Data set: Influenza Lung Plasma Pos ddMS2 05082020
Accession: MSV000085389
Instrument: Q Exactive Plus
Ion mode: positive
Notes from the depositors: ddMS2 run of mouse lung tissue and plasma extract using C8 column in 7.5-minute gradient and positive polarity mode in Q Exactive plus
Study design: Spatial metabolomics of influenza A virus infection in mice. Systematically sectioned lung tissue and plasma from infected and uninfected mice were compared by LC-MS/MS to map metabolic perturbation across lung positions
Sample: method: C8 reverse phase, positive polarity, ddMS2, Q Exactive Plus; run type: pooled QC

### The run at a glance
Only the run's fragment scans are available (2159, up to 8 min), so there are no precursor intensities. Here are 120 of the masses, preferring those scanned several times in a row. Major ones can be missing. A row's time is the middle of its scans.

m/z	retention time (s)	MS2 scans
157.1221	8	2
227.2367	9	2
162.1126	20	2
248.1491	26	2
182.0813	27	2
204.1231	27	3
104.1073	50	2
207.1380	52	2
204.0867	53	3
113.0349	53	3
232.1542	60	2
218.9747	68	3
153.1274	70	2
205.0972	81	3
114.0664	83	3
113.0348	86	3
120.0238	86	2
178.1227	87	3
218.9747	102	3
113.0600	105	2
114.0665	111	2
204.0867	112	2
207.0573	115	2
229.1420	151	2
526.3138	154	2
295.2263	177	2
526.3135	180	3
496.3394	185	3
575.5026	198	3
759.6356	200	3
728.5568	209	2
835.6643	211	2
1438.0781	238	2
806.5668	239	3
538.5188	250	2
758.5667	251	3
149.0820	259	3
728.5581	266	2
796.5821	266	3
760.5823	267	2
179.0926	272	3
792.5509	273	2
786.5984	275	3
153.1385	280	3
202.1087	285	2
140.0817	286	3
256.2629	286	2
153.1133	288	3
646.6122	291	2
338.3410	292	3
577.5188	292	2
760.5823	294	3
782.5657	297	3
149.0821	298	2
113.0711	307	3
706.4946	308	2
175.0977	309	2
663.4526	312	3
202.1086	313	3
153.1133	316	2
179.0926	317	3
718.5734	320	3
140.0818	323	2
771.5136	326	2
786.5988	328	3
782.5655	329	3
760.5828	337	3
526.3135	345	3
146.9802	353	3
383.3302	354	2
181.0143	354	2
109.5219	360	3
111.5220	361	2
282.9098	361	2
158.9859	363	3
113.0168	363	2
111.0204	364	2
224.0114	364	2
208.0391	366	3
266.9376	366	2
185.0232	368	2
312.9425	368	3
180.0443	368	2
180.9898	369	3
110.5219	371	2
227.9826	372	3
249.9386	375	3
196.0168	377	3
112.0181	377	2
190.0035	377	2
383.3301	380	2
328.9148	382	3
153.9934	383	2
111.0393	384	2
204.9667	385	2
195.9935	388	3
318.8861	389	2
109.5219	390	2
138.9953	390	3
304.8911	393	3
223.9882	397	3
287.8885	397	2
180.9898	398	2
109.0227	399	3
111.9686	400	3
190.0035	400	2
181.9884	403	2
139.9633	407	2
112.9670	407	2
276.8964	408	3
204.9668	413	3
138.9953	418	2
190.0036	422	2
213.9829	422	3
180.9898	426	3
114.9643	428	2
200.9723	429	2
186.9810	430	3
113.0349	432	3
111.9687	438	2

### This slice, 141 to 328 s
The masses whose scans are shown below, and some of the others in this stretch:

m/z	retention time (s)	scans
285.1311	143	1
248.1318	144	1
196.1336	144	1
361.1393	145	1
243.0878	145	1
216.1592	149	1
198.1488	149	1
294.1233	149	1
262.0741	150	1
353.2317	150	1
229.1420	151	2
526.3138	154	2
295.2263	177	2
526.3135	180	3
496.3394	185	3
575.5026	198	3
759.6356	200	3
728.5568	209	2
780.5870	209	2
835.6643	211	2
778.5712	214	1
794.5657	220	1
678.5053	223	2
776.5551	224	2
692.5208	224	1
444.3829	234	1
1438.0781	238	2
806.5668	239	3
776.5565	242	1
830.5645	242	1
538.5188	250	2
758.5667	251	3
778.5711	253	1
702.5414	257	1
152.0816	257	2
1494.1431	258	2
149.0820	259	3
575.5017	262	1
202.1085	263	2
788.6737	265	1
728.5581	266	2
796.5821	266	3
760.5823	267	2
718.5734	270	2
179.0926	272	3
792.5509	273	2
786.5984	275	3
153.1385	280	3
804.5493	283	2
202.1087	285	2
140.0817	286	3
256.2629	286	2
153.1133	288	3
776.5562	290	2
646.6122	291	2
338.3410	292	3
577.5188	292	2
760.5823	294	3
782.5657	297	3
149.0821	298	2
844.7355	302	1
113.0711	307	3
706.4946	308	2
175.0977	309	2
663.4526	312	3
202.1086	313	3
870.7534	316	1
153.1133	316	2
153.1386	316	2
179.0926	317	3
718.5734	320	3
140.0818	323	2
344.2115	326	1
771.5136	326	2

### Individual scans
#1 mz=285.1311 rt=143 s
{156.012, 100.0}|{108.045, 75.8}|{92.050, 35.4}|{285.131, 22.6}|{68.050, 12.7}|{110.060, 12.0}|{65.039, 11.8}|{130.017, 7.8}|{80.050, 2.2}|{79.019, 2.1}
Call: By mass alone: 110.060 C6H8NO+, 108.045 C6H6NO+, 92.050 C6H6N+, 68.050 C4H6N+, 65.039 C5H5+.

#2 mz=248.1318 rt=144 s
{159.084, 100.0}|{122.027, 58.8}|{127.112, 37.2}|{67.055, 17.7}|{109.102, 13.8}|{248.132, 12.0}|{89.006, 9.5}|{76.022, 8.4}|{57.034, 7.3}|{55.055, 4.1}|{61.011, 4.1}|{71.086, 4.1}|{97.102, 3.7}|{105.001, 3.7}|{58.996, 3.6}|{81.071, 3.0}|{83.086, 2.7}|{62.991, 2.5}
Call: Likely formula C11H21NO3S ([M+H]+, ion C11H22NO3S+). Class: Carboxylic acids and derivatives.
Assigned peaks:
- 248.132 = C11H22NO3S+ precursor
- 159.084 = C8H15OS+
- 127.112 = C8H15O+
- 122.027 = C3H8NO2S+
- 109.102 = C8H13+
- 89.006 = C3H5OS+
- 76.022 = C2H6NS+
- 71.086 = C5H11+
- 67.055 = C5H7+
- 61.011 = C2H5S+
- 57.034 = C3H5O+
- 55.055 = C4H7+
Ranked candidates for C11H21NO3S [M+H]+:
- 0.16 CCCCCC(=O)CCSCC(N)C(=O)O (in silico)
- 0.84 something else

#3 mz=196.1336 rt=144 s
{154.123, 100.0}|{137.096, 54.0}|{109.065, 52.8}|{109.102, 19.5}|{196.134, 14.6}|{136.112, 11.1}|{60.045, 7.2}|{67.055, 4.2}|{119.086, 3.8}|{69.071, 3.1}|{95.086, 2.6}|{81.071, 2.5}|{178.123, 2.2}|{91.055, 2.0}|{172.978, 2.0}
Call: The ion is C11H18NO2+.
Assigned peaks:
- 196.134 = C11H18NO2+ precursor
- 154.123 = C9H16NO+
- 137.096 = C9H13O+
- 136.112 = C9H14N+
- 109.102 = C8H13+
- 109.065 = C7H9O+
- 67.055 = C5H7+
- 60.045 = C2H6NO+

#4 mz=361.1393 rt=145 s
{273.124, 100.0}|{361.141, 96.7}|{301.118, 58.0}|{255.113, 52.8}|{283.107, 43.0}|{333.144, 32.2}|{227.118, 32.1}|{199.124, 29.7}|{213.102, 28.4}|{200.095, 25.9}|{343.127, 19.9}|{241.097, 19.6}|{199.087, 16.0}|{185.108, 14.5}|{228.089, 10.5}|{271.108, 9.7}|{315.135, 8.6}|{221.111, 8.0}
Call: Likely formula C18H20N2O6 ([M+H]+, ion C18H21N2O6+).
Assigned peaks:
- 361.141 = C18H21N2O6+ precursor
- 315.135 = C17H19N2O4+
- 283.107 = C13H17NO6+•
- 273.124 = C15H17N2O3+
- 271.108 = C15H15N2O3+
- 255.113 = C15H15N2O2+
- 228.089 = C13H12N2O2+•
- 227.118 = C14H15N2O+
- 213.102 = C13H13N2O+
- 200.095 = C12H12N2O+•
- 199.124 = C13H15N2+
- 199.087 = C12H11N2O+
- 185.108 = C12H13N2+
Ranked candidates for C18H20N2O6 [M+H]+:
- 0.09 CC1=C(CCC(=O)O)C(=Cc2[nH]c(C=O)c(C)c2CCC(=O)O)NC1=O (in silico)
- 0.03 Cc1c(-c2[nH]c(C=O)c(CCC(=O)O)c2C)[nH]c(C=O)c1CCC(=O)O (in silico)
- 0.03 Cc1c(C=O)[nH]c(-c2[nH]c(C=O)c(C)c2CCC(=O)O)c1CCC(=O)O (in silico)
- 0.85 something else

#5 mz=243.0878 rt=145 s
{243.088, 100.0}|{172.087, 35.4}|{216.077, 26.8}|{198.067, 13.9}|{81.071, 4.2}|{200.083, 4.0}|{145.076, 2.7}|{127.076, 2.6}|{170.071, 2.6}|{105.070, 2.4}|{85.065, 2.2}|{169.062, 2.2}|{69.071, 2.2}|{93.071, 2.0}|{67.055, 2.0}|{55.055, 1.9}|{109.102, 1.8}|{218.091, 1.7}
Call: C12H10N4O2, [M+H]+: lumichrome or an isomer (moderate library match). c12cc(C)c(C)cc1nc1nc(O)nc(O)c1n2.
Assigned peaks:
- 243.088 = C12H11N4O2+ precursor
- 216.077 = C11H10N3O2+
- 200.083 = C11H10N3O+
- 198.067 = C11H8N3O+
- 172.087 = C10H10N3+
- 170.071 = C10H8N3+
- 145.076 = C9H9N2+

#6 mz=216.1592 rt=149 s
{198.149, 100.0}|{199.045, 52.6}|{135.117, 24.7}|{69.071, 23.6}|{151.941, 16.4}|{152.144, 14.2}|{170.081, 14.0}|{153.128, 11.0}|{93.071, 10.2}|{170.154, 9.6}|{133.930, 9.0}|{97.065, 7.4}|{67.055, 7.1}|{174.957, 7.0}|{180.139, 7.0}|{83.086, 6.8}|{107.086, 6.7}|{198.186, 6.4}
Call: Likely formula C11H21NO3 ([M+H]+, ion C11H22NO3+).
Assigned peaks:
- 198.149 = C11H20NO2+
- 180.139 = C11H18NO+
- 170.154 = C10H20NO+
- 153.128 = C10H17O+
- 152.144 = C10H18N+
- 135.117 = C10H15+
- 107.086 = C8H11+
- 97.065 = C6H9O+
- 93.071 = C7H9+
- 83.086 = C6H11+
- 69.071 = C5H9+
- 67.055 = C5H7+

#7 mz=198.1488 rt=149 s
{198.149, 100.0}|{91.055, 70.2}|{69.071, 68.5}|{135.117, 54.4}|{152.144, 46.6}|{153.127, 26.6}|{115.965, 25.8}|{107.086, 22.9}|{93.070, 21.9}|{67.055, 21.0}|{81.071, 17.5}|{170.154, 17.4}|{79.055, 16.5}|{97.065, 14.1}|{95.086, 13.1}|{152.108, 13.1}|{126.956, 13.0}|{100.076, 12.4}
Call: Comes out with scan 6, and together they fit one molecule, C11H21NO3, as [M+H]+ there and [M+H-H2O]+ here. So this ion is probably C11H20NO2+.
Assigned peaks:
- 198.149 = C11H20NO2+ precursor
- 170.154 = C10H20NO+
- 153.127 = C10H17O+
- 152.144 = C10H18N+
- 152.108 = C9H14NO+
- 135.117 = C10H15+
- 107.086 = C8H11+
- 100.076 = C5H10NO+
- 97.065 = C6H9O+
- 95.086 = C7H11+
- 93.070 = C7H9+
- 91.055 = C7H7+
- 81.071 = C6H9+
- 79.055 = C6H7+
- 69.071 = C5H9+
- 67.055 = C5H7+

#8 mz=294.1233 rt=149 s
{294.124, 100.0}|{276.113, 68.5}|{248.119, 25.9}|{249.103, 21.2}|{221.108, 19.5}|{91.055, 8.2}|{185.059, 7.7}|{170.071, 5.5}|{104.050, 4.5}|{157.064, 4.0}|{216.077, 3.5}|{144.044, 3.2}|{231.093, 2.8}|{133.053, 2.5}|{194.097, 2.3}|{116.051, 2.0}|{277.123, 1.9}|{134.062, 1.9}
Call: Likely formula C17H15N3O2 ([M+H]+, ion C17H16N3O2+).
Assigned peaks:
- 294.124 = C17H16N3O2+ precursor
- 276.113 = C17H14N3O+
- 249.103 = C16H13N2O+
- 248.119 = C16H14N3+
- 231.093 = C16H11N2+
- 221.108 = C15H13N2+
- 216.077 = C11H10N3O2+
- 185.059 = C10H7N3O+•
- 170.071 = C10H8N3+
- 144.044 = C9H6NO+
- 104.050 = C7H6N+
- 91.055 = C7H7+
Ranked candidates for C17H15N3O2 [M+H]+:
- 0.17 4-(6-benzyl-4-hydroxy-5-iminopyrazin-2-yl)phenol, N=c1c(Cc2ccccc2)nc(-c2ccc(O)cc2)cn1O
- 0.83 something else

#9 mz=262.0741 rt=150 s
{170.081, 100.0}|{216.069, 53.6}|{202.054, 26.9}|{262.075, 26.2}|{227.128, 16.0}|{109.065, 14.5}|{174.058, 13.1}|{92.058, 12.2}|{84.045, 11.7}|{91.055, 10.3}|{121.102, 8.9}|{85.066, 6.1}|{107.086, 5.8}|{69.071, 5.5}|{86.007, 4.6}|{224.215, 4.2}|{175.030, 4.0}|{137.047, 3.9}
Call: Best ion formula, uncertain: C10H16NO5S+.
Assigned peaks:
- 262.075 = C10H16NO5S+ precursor
- 216.069 = C9H14NO3S+
- 202.054 = C8H12NO3S+
- 174.058 = C7H12NO2S+
- 170.081 = C8H12NO3+
- 121.102 = C9H13+
- 109.065 = C7H9O+
- 107.086 = C8H11+
- 91.055 = C7H7+
- 86.007 = C3H4NS+
- 85.066 = C5H9O+
- 84.045 = C4H6NO+
- 69.071 = C5H9+

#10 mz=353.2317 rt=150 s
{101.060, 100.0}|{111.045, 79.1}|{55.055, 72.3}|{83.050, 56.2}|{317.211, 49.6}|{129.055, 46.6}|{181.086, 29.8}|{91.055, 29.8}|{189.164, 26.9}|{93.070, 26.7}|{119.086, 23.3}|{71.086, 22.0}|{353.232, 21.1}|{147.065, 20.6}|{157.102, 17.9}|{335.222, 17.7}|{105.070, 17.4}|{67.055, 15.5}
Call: The ion is C20H33O5+.
Assigned peaks:
- 353.232 = C20H33O5+ precursor
- 335.222 = C20H31O4+
- 317.211 = C20H29O3+
- 189.164 = C14H21+
- 181.086 = C10H13O3+
- 157.102 = C12H13+
- 147.065 = C6H11O4+
- 129.055 = C6H9O3+
- 119.086 = C9H11+
- 111.045 = C6H7O2+
- 105.070 = C8H9+
- 101.060 = C5H9O2+
- 93.070 = C7H9+
- 91.055 = C7H7+
- 83.050 = C5H7O+
- 71.086 = C5H11+
- 67.055 = C5H7+
- 55.055 = C4H7+

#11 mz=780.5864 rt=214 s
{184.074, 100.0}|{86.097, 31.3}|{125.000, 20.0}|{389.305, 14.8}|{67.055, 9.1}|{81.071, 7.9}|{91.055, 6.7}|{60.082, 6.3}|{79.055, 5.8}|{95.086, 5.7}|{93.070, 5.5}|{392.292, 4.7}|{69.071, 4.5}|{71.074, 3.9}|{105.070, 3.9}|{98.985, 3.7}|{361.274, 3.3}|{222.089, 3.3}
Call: Best ion formula, uncertain: C45H83NO7P+.
Assigned peaks:
- 389.305 = C25H41O3+
- 184.074 = C5H15NO4P+
- 125.000 = C2H6O4P+
- 95.086 = C7H11+
- 93.070 = C7H9+
- 91.055 = C7H7+
- 86.097 = C5H12N+
- 81.071 = C6H9+
- 79.055 = C6H7+
- 69.071 = C5H9+
- 67.055 = C5H7+
- 60.082 = C3H10N+

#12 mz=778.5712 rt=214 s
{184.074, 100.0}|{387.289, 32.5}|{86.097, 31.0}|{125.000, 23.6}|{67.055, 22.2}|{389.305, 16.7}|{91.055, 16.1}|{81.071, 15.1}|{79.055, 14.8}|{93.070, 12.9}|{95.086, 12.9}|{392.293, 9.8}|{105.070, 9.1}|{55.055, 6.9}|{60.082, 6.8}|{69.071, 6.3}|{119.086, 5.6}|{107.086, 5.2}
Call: The ion is C45H81NO7P+. Class: Glycerophospholipids.
Assigned peaks:
- 392.293 = C20H43NO4P+
- 184.074 = C5H15NO4P+
- 125.000 = C2H6O4P+
- 119.086 = C9H11+
- 107.086 = C8H11+
- 105.070 = C8H9+
- 95.086 = C7H11+
- 93.070 = C7H9+
- 91.055 = C7H7+
- 86.097 = C5H12N+
- 81.071 = C6H9+
- 79.055 = C6H7+
- 69.071 = C5H9+
- 67.055 = C5H7+
- 60.082 = C3H10N+
- 55.055 = C4H7+

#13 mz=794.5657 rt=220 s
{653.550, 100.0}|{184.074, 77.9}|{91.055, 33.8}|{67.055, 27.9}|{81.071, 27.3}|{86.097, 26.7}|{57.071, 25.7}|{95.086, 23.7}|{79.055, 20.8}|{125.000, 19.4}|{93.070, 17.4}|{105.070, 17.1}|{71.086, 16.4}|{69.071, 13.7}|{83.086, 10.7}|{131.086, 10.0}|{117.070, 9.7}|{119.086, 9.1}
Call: The ion is C45H81NO8P+.
Assigned peaks:
- 184.074 = C5H15NO4P+
- 131.086 = C10H11+
- 125.000 = C2H6O4P+
- 119.086 = C9H11+
- 117.070 = C9H9+
- 105.070 = C8H9+
- 95.086 = C7H11+
- 93.070 = C7H9+
- 91.055 = C7H7+
- 86.097 = C5H12N+
- 83.086 = C6H11+
- 81.071 = C6H9+
- 79.055 = C6H7+
- 71.086 = C5H11+
- 69.071 = C5H9+
- 67.055 = C5H7+
- 57.071 = C4H9+

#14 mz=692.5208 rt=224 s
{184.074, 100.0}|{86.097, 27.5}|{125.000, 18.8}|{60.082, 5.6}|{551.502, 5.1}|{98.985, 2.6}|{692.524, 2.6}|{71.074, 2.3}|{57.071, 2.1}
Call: The ion is C37H75NO8P+.
Assigned peaks:
- 692.524 = C37H75NO8P+ precursor
- 184.074 = C5H15NO4P+
- 125.000 = C2H6O4P+
- 86.097 = C5H12N+
- 60.082 = C3H10N+

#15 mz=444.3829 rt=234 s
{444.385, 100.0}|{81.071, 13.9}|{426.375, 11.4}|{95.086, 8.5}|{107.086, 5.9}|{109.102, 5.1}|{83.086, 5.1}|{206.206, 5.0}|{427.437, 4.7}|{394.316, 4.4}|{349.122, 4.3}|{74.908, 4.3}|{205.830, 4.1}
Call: The ion is C29H50NO2+.
Assigned peaks:
- 444.385 = C29H50NO2+ precursor
- 426.375 = C29H48NO+
- 109.102 = C8H13+
- 107.086 = C8H11+
- 95.086 = C7H11+
- 83.086 = C6H11+
- 81.071 = C6H9+
Ranked candidates for C29H49NO2 [M+H]+:
- 0.08 CC(C)CCCC(C)C1CCC2C3CC4OC45CC(CC(N)=O)CCC5(C)C3CCC12C
- 0.06 CCC(C=CC(C)C1CCC2C3CC(=NO)C4CC(O)CCC4(C)C3CCC12C)C(C)C
- 0.03 CC(C)CCCC(C)C1CCC2C3C(N)C(C=O)C4CC(C=O)CCC4(C)C3CCC12C
- 0.83 something else

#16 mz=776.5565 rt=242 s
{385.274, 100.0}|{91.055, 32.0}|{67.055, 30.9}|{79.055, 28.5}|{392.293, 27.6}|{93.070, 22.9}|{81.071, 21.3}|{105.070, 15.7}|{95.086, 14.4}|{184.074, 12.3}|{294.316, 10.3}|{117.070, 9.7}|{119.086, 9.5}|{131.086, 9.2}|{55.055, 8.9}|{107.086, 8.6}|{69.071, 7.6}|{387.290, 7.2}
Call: The ion is C45H79NO7P+.
Assigned peaks:
- 392.293 = C20H43NO4P+
- 387.290 = C25H39O3+
- 184.074 = C5H15NO4P+
- 131.086 = C10H11+
- 119.086 = C9H11+
- 117.070 = C9H9+
- 107.086 = C8H11+
- 105.070 = C8H9+
- 95.086 = C7H11+
- 93.070 = C7H9+
- 91.055 = C7H7+
- 81.071 = C6H9+
- 79.055 = C6H7+
- 69.071 = C5H9+
- 67.055 = C5H7+
- 55.055 = C4H7+

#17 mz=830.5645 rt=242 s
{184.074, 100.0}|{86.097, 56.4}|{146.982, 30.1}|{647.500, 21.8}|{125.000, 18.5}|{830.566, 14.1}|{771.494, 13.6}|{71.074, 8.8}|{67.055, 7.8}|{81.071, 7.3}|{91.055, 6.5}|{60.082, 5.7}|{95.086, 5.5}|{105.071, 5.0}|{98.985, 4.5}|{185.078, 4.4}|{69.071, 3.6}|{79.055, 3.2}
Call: The ion is C46H82NNaO8P+. Class: Glycerophospholipids.
Assigned peaks:
- 830.566 = C46H82NNaO8P+ precursor
- 771.494 = C43H73NaO8P+
- 146.982 = C2H5NaO4P+
- 105.071 = C8H9+
- 95.086 = C7H11+
- 91.055 = C7H7+
- 86.097 = C5H12N+
- 81.071 = C6H9+
- 67.055 = C5H7+
- 60.082 = C3H10N+

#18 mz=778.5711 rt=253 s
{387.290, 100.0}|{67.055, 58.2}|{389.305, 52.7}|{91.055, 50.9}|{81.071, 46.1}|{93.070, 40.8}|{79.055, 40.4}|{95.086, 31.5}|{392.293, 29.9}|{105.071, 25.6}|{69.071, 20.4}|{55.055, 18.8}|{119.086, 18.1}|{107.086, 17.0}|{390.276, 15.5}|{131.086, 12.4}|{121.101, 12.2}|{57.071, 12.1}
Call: The ion is C45H81NO7P+.
Assigned peaks:
- 392.293 = C20H43NO4P+
- 387.290 = C25H39O3+
- 131.086 = C10H11+
- 121.101 = C9H13+
- 119.086 = C9H11+
- 107.086 = C8H11+
- 105.071 = C8H9+
- 95.086 = C7H11+
- 93.070 = C7H9+
- 91.055 = C7H7+
- 81.071 = C6H9+
- 79.055 = C6H7+
- 69.071 = C5H9+
- 67.055 = C5H7+
- 57.071 = C4H9+
- 55.055 = C4H7+

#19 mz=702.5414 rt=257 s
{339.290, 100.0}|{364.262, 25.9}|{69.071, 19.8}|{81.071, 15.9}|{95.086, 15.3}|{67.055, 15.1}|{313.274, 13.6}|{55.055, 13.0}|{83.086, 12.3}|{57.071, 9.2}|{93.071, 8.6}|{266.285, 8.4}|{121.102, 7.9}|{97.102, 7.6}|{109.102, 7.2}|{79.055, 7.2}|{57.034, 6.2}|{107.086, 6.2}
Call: [M+H]+ of PE O-34:2, C39H76NO7P.
Assigned peaks:
- 364.262 = C18H39NO4P+
- 339.290 = C21H39O3+
- 313.274 = C19H37O3+
- 266.285 = C18H36N+
- 121.102 = C9H13+
- 109.102 = C8H13+
- 107.086 = C8H11+
- 97.102 = C7H13+
- 95.086 = C7H11+
- 93.071 = C7H9+
- 83.086 = C6H11+
- 81.071 = C6H9+
- 79.055 = C6H7+
- 69.071 = C5H9+
- 67.055 = C5H7+
- 57.071 = C4H9+
- 57.034 = C3H5O+
- 55.055 = C4H7+

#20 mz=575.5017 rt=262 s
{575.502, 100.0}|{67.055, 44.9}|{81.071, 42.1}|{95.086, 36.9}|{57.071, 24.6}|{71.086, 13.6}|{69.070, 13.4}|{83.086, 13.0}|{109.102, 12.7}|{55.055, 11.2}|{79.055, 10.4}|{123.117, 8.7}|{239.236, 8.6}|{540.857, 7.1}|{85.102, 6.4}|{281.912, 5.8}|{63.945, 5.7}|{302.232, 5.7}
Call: Tentative formulas, best first: C37H67O4+ 0.79. The first would be C37H66O4 as [M+H]+. If C37H67O4+: fragments: 123.117 C9H15+, 109.102 C8H13+, 95.086 C7H11+, 85.102 C6H13+, 83.086 C6H11+, 81.071 C6H9+, 79.055 C6H7+, 71.086 C5H11+, 69.070 C5H9+, 67.055 C5H7+, 57.071 C4H9+, 55.055 C4H7+.

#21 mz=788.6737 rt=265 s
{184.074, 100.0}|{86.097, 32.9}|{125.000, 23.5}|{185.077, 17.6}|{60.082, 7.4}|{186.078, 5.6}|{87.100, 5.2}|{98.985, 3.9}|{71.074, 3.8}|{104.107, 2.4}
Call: By mass alone: 86.097 C5H12N+, 60.082 C3H10N+.

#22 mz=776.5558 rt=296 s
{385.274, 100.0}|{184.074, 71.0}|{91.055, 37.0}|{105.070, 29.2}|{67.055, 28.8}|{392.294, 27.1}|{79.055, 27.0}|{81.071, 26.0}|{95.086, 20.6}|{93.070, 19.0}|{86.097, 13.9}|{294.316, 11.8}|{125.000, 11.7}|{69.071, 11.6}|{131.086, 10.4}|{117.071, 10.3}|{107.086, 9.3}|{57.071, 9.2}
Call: The ion is C45H79NO7P+.
Assigned peaks:
- 392.294 = C20H43NO4P+
- 184.074 = C5H15NO4P+
- 131.086 = C10H11+
- 125.000 = C2H6O4P+
- 117.071 = C9H9+
- 107.086 = C8H11+
- 105.070 = C8H9+
- 95.086 = C7H11+
- 93.070 = C7H9+
- 91.055 = C7H7+
- 86.097 = C5H12N+
- 81.071 = C6H9+
- 79.055 = C6H7+
- 69.071 = C5H9+
- 67.055 = C5H7+
- 57.071 = C4H9+

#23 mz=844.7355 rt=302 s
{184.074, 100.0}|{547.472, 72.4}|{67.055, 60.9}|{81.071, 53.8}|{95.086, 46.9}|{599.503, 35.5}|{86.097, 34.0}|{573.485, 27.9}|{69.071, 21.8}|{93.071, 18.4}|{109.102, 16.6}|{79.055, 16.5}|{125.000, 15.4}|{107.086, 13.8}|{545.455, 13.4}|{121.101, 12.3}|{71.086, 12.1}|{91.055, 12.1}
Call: Precursor ion composition C53H98NO6+; no structure assigned.
Assigned peaks:
- 547.472 = C35H63O4+
- 121.101 = C9H13+
- 109.102 = C8H13+
- 107.086 = C8H11+
- 95.086 = C7H11+
- 93.071 = C7H9+
- 91.055 = C7H7+
- 86.097 = C5H12N+
- 81.071 = C6H9+
- 79.055 = C6H7+
- 71.086 = C5H11+
- 69.071 = C5H9+
- 67.055 = C5H7+

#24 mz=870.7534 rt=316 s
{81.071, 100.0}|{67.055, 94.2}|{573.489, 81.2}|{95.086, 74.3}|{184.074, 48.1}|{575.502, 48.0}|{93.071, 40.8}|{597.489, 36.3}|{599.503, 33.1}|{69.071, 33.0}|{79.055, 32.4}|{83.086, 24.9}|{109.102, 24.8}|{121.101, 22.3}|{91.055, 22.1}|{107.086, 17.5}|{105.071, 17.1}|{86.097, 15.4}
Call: Formula only (level 4): ion C55H100NO6+; adduct uncertain.
Assigned peaks:
- 597.489 = C39H65O4+
- 573.489 = C37H65O4+
- 121.101 = C9H13+
- 109.102 = C8H13+
- 107.086 = C8H11+
- 105.071 = C8H9+
- 95.086 = C7H11+
- 93.071 = C7H9+
- 91.055 = C7H7+
- 86.097 = C5H12N+
- 83.086 = C6H11+
- 81.071 = C6H9+
- 79.055 = C6H7+
- 69.071 = C5H9+
- 67.055 = C5H7+

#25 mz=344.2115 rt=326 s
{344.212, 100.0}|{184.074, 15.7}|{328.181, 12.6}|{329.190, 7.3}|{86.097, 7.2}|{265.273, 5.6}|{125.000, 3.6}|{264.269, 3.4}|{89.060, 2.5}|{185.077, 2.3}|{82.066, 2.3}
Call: By mass alone: 89.060 C4H9O2+, 86.097 C5H12N+, 82.066 C5H8N+. Possible markers: 89.060 (polyethylene glycol unit).

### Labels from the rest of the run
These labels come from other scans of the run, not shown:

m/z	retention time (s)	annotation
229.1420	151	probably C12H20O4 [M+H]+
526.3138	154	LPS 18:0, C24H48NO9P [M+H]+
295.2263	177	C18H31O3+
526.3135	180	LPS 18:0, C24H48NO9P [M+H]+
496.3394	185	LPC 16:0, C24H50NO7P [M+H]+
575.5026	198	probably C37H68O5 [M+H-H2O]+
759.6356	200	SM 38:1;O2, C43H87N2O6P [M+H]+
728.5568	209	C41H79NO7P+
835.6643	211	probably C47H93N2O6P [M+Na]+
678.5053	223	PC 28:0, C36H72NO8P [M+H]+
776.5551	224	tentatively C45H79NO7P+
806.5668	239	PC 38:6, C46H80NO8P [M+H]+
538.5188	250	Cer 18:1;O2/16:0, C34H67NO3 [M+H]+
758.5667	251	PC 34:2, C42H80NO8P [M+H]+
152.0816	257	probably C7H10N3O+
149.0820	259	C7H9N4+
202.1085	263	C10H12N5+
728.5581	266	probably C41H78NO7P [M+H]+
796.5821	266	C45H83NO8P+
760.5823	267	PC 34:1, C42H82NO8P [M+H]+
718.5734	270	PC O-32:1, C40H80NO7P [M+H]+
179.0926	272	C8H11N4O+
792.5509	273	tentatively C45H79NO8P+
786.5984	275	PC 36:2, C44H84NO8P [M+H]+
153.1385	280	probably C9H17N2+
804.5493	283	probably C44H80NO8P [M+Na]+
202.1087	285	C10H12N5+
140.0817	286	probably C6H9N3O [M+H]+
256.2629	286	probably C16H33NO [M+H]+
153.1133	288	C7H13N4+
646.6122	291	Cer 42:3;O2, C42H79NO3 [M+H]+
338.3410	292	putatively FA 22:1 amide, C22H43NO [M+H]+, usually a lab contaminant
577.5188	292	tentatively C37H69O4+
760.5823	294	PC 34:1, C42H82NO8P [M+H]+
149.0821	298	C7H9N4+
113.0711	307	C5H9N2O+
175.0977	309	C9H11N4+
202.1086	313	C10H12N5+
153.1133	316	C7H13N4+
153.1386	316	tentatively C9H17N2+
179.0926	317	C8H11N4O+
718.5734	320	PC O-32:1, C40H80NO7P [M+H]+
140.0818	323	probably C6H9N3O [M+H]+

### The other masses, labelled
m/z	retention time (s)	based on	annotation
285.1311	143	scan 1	unknown
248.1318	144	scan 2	probably C11H21NO3S [M+H]+
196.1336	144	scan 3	C11H18NO2+
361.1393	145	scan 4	probably C18H20N2O6 [M+H]+
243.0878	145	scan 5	tentatively lumichrome or an isomer, C12H10N4O2 [M+H]+
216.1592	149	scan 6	probably C11H21NO3 [M+H]+
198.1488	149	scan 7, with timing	probably [M+H-H2O]+ of the molecule that gives 216.1592 (C11H21NO3)
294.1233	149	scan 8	probably C17H15N3O2 [M+H]+
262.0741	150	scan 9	tentatively C10H16NO5S+
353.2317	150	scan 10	C20H33O5+
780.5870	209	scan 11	tentatively C45H83NO7P+
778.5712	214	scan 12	C45H81NO7P+
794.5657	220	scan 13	C45H81NO8P+
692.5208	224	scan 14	C37H75NO8P+
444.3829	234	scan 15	C29H50NO2+
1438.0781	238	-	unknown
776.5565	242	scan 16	C45H79NO7P+
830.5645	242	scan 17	C46H82NNaO8P+
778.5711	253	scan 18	C45H81NO7P+
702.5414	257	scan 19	PE O-34:2, C39H76NO7P [M+H]+
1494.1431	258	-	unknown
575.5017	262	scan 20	unknown
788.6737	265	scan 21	unknown
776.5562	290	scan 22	C45H79NO7P+
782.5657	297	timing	probably [M+Na]+ of the molecule that gives 760.5823 (PC 34:1)
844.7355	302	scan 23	C53H98NO6+
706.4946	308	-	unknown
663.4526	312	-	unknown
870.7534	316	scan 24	C55H100NO6+
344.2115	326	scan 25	unknown
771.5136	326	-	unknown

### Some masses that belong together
- At 149 s, 2 masses probably come from one molecule, C11H21NO3: 216.1592 [M+H]+ and 198.1488 [M+H-H2O]+.
- At 294 s, 2 masses probably come from one molecule, PC 34:1 (C42H82NO8P): 760.5823 [M+H]+ and 782.5657 [M+Na]+.